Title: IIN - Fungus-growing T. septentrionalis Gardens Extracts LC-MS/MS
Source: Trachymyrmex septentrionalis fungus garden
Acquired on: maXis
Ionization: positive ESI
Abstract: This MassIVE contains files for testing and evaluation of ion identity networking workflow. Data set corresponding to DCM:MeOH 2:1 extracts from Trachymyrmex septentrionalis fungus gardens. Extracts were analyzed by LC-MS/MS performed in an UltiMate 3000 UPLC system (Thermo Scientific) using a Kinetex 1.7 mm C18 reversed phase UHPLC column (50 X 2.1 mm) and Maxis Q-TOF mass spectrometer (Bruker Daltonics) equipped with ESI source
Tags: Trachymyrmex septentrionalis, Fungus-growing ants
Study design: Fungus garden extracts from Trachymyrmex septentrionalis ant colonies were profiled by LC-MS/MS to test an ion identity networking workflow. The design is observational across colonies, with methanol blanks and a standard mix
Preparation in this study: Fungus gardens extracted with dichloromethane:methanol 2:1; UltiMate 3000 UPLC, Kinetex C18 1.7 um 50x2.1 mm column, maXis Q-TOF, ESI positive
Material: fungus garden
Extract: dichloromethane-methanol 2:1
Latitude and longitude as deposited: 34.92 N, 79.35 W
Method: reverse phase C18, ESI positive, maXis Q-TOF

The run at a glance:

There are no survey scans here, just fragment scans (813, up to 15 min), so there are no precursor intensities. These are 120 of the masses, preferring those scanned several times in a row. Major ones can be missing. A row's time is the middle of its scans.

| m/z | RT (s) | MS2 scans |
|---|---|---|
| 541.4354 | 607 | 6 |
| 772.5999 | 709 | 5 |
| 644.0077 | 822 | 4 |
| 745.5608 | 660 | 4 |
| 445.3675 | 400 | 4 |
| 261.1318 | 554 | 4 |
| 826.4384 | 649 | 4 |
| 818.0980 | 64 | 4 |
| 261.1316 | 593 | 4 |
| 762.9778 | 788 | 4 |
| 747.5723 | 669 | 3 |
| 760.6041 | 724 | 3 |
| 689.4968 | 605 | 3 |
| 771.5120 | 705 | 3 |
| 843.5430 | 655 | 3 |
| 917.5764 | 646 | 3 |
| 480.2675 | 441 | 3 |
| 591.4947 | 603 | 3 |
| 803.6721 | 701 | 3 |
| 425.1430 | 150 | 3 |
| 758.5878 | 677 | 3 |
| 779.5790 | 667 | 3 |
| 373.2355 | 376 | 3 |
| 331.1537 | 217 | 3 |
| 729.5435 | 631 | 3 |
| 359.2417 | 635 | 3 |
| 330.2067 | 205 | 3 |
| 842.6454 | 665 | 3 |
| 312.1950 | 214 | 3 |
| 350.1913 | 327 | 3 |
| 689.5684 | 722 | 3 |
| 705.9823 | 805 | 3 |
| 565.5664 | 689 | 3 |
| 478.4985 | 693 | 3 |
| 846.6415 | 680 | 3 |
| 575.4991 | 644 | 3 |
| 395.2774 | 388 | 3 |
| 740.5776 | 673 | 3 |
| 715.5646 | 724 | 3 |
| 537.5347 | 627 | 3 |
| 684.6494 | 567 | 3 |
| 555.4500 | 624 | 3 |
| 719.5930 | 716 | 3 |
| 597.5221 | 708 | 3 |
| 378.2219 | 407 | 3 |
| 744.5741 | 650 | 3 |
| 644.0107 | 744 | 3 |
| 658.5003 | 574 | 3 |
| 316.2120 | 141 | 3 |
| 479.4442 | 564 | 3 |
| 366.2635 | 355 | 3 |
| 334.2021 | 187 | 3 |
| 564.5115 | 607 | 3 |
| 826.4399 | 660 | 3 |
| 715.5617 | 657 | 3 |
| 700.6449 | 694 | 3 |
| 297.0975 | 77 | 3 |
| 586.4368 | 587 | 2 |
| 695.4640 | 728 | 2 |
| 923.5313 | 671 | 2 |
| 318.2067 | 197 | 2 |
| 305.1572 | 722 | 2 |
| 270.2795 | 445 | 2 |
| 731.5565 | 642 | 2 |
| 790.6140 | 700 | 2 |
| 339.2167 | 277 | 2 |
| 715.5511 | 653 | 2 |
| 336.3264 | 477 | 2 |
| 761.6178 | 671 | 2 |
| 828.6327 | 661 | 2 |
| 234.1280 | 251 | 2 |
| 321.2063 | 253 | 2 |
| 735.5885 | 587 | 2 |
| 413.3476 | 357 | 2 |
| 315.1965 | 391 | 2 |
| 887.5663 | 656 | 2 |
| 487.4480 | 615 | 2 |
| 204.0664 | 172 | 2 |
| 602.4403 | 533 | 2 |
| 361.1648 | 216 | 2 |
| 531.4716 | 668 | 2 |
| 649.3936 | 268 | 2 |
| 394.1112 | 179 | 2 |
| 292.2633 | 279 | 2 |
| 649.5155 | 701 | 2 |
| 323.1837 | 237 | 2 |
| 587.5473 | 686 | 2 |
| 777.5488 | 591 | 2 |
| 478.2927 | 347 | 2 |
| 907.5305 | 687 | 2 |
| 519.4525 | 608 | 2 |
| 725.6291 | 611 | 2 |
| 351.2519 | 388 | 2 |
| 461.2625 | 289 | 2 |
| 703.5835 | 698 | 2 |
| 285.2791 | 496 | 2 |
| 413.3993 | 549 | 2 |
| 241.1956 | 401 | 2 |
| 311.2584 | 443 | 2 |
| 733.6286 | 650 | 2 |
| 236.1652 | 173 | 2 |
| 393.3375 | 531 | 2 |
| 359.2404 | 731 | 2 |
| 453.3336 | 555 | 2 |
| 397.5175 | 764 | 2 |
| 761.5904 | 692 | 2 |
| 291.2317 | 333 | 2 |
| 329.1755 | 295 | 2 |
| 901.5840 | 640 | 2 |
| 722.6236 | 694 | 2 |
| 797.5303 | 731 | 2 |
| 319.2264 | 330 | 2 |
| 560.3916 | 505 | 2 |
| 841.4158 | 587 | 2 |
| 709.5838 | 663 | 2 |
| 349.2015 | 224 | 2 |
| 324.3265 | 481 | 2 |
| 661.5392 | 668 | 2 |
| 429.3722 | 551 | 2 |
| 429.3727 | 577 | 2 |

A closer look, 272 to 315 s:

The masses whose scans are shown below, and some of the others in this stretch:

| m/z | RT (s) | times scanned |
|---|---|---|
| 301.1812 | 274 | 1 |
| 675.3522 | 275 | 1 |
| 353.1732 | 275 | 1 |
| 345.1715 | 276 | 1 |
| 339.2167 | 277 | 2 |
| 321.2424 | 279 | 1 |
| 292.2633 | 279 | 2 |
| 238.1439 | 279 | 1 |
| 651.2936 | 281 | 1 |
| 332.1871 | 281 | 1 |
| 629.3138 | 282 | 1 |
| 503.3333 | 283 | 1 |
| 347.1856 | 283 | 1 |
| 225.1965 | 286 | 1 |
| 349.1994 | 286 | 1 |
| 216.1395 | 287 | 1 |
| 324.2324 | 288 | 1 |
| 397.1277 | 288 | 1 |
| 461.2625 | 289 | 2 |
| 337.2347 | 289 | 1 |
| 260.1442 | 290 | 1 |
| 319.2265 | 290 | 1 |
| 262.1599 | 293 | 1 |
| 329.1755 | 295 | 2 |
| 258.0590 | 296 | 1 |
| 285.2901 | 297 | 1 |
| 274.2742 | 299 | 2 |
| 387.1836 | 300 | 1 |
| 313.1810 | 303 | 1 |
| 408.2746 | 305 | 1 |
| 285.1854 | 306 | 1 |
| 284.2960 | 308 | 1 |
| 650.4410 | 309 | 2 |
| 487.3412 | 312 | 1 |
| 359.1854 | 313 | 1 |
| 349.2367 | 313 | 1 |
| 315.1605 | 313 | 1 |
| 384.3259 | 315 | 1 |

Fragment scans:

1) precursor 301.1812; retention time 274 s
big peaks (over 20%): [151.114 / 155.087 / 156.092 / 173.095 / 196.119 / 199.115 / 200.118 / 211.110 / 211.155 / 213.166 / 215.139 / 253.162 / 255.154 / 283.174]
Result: No confident match or formula.

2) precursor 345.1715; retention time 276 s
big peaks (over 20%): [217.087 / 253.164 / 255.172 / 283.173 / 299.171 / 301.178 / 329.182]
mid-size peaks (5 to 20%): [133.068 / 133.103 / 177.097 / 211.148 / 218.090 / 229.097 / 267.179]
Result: Ion formula C20H25O5+; adduct and structure open. A better scan would help confirm this. Some main peaks are unassigned, so the spectrum may be mixed.

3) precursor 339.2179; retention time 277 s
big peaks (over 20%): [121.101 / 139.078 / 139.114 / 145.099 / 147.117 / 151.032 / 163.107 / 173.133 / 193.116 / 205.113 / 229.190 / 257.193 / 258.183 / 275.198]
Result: Tentative composition C19H31O5+. Some main peaks are unassigned, so the spectrum may be mixed.

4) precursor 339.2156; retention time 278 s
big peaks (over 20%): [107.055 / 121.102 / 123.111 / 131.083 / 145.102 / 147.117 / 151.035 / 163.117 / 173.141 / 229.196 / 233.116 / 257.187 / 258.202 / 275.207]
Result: Tentative composition C19H31O5+. Some main peaks are unassigned, so the spectrum may be mixed.

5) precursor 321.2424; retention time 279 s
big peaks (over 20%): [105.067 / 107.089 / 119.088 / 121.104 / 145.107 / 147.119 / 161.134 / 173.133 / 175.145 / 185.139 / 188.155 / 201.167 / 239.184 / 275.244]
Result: Ion formula C20H33O3+; adduct and structure open. Some main peaks are unassigned, so the spectrum may be mixed.

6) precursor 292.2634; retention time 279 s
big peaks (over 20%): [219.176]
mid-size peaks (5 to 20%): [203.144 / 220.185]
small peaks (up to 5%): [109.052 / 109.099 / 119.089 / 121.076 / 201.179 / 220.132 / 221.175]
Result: Ion formula C19H34NO+; adduct and structure open. Class: Benzene and substituted derivatives.
Peak formulas, by exact mass:
219.176: C15H23O+ (loss of C4H11N)

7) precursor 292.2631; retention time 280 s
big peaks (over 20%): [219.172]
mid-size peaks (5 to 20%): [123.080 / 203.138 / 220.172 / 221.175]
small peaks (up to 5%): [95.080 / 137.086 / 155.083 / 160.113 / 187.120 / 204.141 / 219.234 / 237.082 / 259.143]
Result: Ion formula C19H34NO+; adduct and structure open. A better scan would help confirm this. Some main peaks are unassigned, so the spectrum may be mixed.

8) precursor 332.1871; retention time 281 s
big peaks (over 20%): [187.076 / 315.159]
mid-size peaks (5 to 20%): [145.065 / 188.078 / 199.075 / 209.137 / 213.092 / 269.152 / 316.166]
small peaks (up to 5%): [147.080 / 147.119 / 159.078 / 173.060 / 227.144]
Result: C19H26NO4+; most likely C19H22O4 as [M+NH4]+. No structure assigned.
Peak formulas, by exact mass:
145.065: C10H9O+ (loss of C9H17NO3)
187.076: C12H11O2+ (loss of C7H15NO2)
199.075: C13H11O2+ (loss of C6H15NO2)
213.092: C14H13O2+ (loss of C5H13NO2)
269.152: C18H21O2+ (loss of CH5NO2)
315.159: C19H23O4+ (loss of NH3)
Chance of each structure for C19H22O4 [M+NH4]+:
CC(=O)c1ccc2c(c1)C(=O)CC1C(C)(C(=O)O)CCCC21C: 0.47
something else: 0.53

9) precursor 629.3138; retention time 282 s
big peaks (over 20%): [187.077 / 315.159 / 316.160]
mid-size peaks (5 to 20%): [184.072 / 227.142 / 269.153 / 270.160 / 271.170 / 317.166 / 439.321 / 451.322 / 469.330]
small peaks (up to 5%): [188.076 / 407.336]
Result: Comes out with scan 8, and together they fit one molecule, C19H22O4, as [M+NH4]+ there and [2M+H]+ here. The ion is then C38H45O8+.
Peak formulas, by exact mass:
227.142: C16H19O+
269.153: C18H21O2+
271.170: C18H23O2+
315.159: C19H23O4+

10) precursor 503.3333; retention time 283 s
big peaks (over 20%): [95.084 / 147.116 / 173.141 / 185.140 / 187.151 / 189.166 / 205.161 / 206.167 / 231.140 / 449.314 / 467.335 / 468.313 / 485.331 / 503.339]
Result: Tentative composition C30H47O6+. A better scan would help confirm this. Some main peaks are unassigned, so the spectrum may be mixed.

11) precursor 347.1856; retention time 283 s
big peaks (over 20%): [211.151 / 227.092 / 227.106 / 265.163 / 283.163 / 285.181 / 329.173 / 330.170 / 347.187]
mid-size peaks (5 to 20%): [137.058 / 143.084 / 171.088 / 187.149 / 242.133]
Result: Tentative composition C20H27O5+. This spectrum alone may not be enough to confirm it. Some main peaks are unassigned, so the spectrum may be mixed.

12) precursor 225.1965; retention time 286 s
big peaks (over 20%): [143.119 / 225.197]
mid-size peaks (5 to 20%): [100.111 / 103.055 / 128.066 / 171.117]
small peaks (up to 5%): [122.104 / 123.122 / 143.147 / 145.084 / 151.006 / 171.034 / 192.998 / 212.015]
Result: [M+H]+ of C13H24N2O; best candidate, uncertain: Dicyclohexylurea, O=C(NC1CCCCC1)NC1CCCCC1. A better scan would help confirm this.
Peak formulas, by exact mass:
100.111: C6H14N+ (loss of C7H11NO)
103.055: C8H7+
143.119: C7H15N2O+ (loss of C6H10)
225.197: C13H25N2O+ (precursor)
Chance of each structure for C13H24N2O [M+H]+:
Dicyclohexylurea, O=C(NC1CCCCC1)NC1CCCCC1: 0.60
something else: 0.40

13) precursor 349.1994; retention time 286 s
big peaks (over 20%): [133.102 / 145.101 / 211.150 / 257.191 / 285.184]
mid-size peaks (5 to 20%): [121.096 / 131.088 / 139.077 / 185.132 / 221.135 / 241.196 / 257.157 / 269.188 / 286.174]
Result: C20H29O5+; most likely C20H28O5 as [M+H]+. No structure assigned.

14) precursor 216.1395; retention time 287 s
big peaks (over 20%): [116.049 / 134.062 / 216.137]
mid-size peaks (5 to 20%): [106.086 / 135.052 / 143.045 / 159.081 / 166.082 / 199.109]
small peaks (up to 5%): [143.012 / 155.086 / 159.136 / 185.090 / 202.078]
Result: Low-mass fragments fit 116.049 C8H6N+.

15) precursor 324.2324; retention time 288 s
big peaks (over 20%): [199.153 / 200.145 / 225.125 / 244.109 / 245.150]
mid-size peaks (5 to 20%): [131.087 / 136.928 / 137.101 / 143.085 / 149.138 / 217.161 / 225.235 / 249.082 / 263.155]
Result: Tentative composition C22H30NO+. Some main peaks are unassigned, so the spectrum may be mixed.

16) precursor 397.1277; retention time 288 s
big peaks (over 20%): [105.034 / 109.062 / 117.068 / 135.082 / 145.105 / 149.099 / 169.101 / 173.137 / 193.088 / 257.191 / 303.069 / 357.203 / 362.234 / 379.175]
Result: Unassigned.

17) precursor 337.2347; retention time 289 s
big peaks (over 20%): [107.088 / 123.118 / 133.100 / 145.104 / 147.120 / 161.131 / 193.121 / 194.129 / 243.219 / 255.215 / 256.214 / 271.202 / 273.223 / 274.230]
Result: Tentative composition C20H33O4+. Another ion of the same compound would help confirm this. Some main peaks are unassigned, so the spectrum may be mixed.

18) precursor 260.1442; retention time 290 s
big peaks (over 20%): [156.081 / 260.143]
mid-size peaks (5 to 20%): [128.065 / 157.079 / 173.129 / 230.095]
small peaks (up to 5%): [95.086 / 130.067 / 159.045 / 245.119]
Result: Candidate ion formulas, none certain: C19H18N+ 0.83; C16H22NS+ 0.08. The first would be C19H17N as [M+H]+. Assuming C19H18N+: assigned ions: 230.095 C17H12N+, 156.081 C11H10N+.

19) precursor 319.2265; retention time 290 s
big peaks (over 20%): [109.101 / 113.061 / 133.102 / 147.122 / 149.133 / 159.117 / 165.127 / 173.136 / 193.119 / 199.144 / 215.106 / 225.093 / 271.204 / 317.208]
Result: Ion formula C20H31O3+; adduct and structure open. Some main peaks are unassigned, so the spectrum may be mixed.

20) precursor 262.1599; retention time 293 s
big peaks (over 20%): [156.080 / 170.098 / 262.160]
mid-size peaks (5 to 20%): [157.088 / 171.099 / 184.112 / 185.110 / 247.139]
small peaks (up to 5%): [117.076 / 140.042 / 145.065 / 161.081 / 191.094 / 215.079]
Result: Tentative composition C19H20N+.
Peak formulas, by exact mass:
156.080: C11H10N+ (loss of C8H10)
170.098: C12H12N+ (loss of C7H8)
184.112: C13H14N+ (loss of C6H6)
262.160: C19H20N+ (precursor)

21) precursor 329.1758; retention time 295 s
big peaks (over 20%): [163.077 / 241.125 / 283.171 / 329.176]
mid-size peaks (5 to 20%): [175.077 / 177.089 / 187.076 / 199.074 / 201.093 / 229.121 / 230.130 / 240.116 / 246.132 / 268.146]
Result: Ion formula C20H25O4+; adduct and structure open.
Peak formulas, by exact mass:
175.077: C11H11O2+ (loss of C9H14O2)
177.089: C11H13O2+ (loss of C9H12O2)
187.076: C12H11O2+ (loss of C8H14O2)
199.074: C13H11O2+ (loss of C7H14O2)
229.121: C15H17O2+ (loss of C5H8O2)
283.171: C19H23O2+ (loss of CH2O2)
329.176: C20H25O4+ (precursor)

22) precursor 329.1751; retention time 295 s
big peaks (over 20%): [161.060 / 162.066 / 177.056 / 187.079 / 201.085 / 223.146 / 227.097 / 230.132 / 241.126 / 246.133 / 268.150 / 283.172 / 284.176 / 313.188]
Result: C20H25O4+; most likely C20H24O4 as [M+H]+. No structure assigned. Some main peaks are unassigned, so the spectrum may be mixed.

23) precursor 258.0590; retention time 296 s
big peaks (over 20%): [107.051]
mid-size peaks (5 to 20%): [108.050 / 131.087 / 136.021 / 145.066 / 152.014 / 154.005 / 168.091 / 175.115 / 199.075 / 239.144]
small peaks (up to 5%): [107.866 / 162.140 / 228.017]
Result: Ion formula C14H12NO2S+; adduct and structure open. A better scan would help confirm this. Some main peaks are unassigned, so the spectrum may be mixed.

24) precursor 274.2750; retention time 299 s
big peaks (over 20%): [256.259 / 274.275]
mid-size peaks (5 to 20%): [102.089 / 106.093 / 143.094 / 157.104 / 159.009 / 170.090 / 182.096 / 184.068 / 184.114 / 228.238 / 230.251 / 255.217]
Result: Ion formula C16H36NO2+; adduct and structure open. A better scan would help confirm this.

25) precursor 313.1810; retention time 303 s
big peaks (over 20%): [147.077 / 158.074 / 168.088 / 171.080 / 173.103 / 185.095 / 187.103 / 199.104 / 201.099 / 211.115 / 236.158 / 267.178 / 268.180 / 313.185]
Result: Tentative composition C20H25O3+. Some main peaks are unassigned, so the spectrum may be mixed.

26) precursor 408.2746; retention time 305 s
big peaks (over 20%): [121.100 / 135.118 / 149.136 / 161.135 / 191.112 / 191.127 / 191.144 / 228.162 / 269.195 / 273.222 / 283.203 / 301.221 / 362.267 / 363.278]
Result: Ion formula C23H38NO5+; adduct and structure open. Some main peaks are unassigned, so the spectrum may be mixed.

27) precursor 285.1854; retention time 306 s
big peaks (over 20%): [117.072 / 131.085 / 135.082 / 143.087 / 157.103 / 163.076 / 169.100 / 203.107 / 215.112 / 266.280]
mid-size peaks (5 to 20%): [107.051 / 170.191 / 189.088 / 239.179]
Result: Tentative composition C19H25O2+.

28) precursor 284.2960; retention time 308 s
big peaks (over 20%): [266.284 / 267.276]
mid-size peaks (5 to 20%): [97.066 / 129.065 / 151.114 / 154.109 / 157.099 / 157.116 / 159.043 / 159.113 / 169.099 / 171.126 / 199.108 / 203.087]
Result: Tentative composition C18H38NO+.

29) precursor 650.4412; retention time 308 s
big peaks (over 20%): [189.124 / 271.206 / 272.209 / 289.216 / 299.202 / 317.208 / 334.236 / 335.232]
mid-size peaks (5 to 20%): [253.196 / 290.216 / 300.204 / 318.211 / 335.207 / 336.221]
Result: Tentative composition C40H60NO6+. A better scan would help confirm this.
Peak formulas, by exact mass:
253.196: C19H25+
271.206: C19H27O+
289.216: C19H29O2+
299.202: C20H27O2+
317.208: C20H29O3+
334.236: C20H32NO3+

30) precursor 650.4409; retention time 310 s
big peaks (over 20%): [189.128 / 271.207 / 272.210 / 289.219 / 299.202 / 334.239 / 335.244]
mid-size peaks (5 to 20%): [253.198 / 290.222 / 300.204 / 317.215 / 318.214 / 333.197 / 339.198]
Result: Tentative composition C40H60NO6+. A better scan would help confirm this.
Peak formulas, by exact mass:
189.128: C13H17O+
271.207: C19H27O+
299.202: C20H27O2+
334.239: C20H32NO3+

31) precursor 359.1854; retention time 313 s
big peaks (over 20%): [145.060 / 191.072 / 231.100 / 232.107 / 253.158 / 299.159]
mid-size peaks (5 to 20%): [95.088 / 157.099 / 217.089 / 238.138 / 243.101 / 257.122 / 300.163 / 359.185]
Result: Ion formula C21H27O5+; adduct and structure open.
Peak formulas, by exact mass:
191.072: C11H11O3+ (loss of C10H16O2)
231.100: C14H15O3+ (loss of C7H12O2)
243.101: C15H15O3+ (loss of C6H12O2)
253.158: C18H21O+ (loss of C3H6O4)
359.185: C21H27O5+ (precursor)

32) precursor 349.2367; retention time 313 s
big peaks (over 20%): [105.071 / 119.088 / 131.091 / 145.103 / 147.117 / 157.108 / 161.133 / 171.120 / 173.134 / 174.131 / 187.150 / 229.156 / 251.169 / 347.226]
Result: C21H33O4+; most likely C21H32O4 as [M+H]+. No structure assigned. Some main peaks are unassigned, so the spectrum may be mixed.

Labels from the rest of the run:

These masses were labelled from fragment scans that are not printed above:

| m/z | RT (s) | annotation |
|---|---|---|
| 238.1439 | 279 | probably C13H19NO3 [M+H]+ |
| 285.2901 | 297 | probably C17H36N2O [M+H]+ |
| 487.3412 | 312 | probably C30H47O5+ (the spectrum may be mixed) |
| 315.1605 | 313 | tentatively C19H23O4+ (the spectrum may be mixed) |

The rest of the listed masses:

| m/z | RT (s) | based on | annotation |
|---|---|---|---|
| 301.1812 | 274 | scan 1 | unassigned |
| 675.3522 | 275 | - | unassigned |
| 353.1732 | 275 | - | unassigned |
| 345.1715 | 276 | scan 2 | probably C20H25O5+ (the spectrum may be mixed) |
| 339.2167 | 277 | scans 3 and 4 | tentatively C19H31O5+ (the spectrum may be mixed) |
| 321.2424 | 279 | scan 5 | probably C20H33O3+ (the spectrum may be mixed) |
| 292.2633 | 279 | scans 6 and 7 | C19H34NO+ |
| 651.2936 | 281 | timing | probably [2M+Na]+ of the molecule that gives 332.1871 (C19H22O4) |
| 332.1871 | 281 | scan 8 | probably C19H22O4 [M+NH4]+ |
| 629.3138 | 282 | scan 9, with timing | probably [2M+H]+ of the molecule that gives 332.1871 (C19H22O4) |
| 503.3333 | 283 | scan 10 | tentatively C30H47O6+ (the spectrum may be mixed) |
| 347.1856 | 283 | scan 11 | tentatively C20H27O5+ (the spectrum may be mixed) |
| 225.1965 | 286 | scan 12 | tentatively Dicyclohexylurea, C13H24N2O [M+H]+, usually a lab contaminant |
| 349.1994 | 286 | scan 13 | probably C20H28O5 [M+H]+ |
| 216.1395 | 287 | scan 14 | unassigned |
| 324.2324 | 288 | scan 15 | tentatively C22H30NO+ (the spectrum may be mixed) |
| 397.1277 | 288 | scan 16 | unassigned |
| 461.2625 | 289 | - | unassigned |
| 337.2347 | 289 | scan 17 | tentatively C20H33O4+ (the spectrum may be mixed) |
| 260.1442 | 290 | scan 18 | unassigned |
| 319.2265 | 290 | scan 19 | probably C20H31O3+ (the spectrum may be mixed) |
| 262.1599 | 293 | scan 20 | tentatively C19H20N+ |
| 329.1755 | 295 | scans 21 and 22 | probably C20H24O4 [M+H]+ (the spectrum may be mixed) |
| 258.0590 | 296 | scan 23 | probably C14H12NO2S+ (the spectrum may be mixed) |
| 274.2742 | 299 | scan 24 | probably C16H36NO2+ |
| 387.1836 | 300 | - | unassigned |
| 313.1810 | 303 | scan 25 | tentatively C20H25O3+ (the spectrum may be mixed) |
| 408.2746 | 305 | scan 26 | probably C23H38NO5+ (the spectrum may be mixed) |
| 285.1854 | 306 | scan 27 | tentatively C19H25O2+ |
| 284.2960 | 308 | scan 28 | tentatively C18H38NO+ |
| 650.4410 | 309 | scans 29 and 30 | tentatively C40H60NO6+ |
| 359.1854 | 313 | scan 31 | C21H27O5+ |
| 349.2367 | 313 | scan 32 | probably C21H32O4 [M+H]+ (the spectrum may be mixed) |
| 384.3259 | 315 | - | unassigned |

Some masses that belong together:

- At 281 s, 3 masses probably come from one molecule, C19H22O4: 332.1871 [M+NH4]+, 629.3138 [2M+H]+ and 651.2936 [2M+Na]+.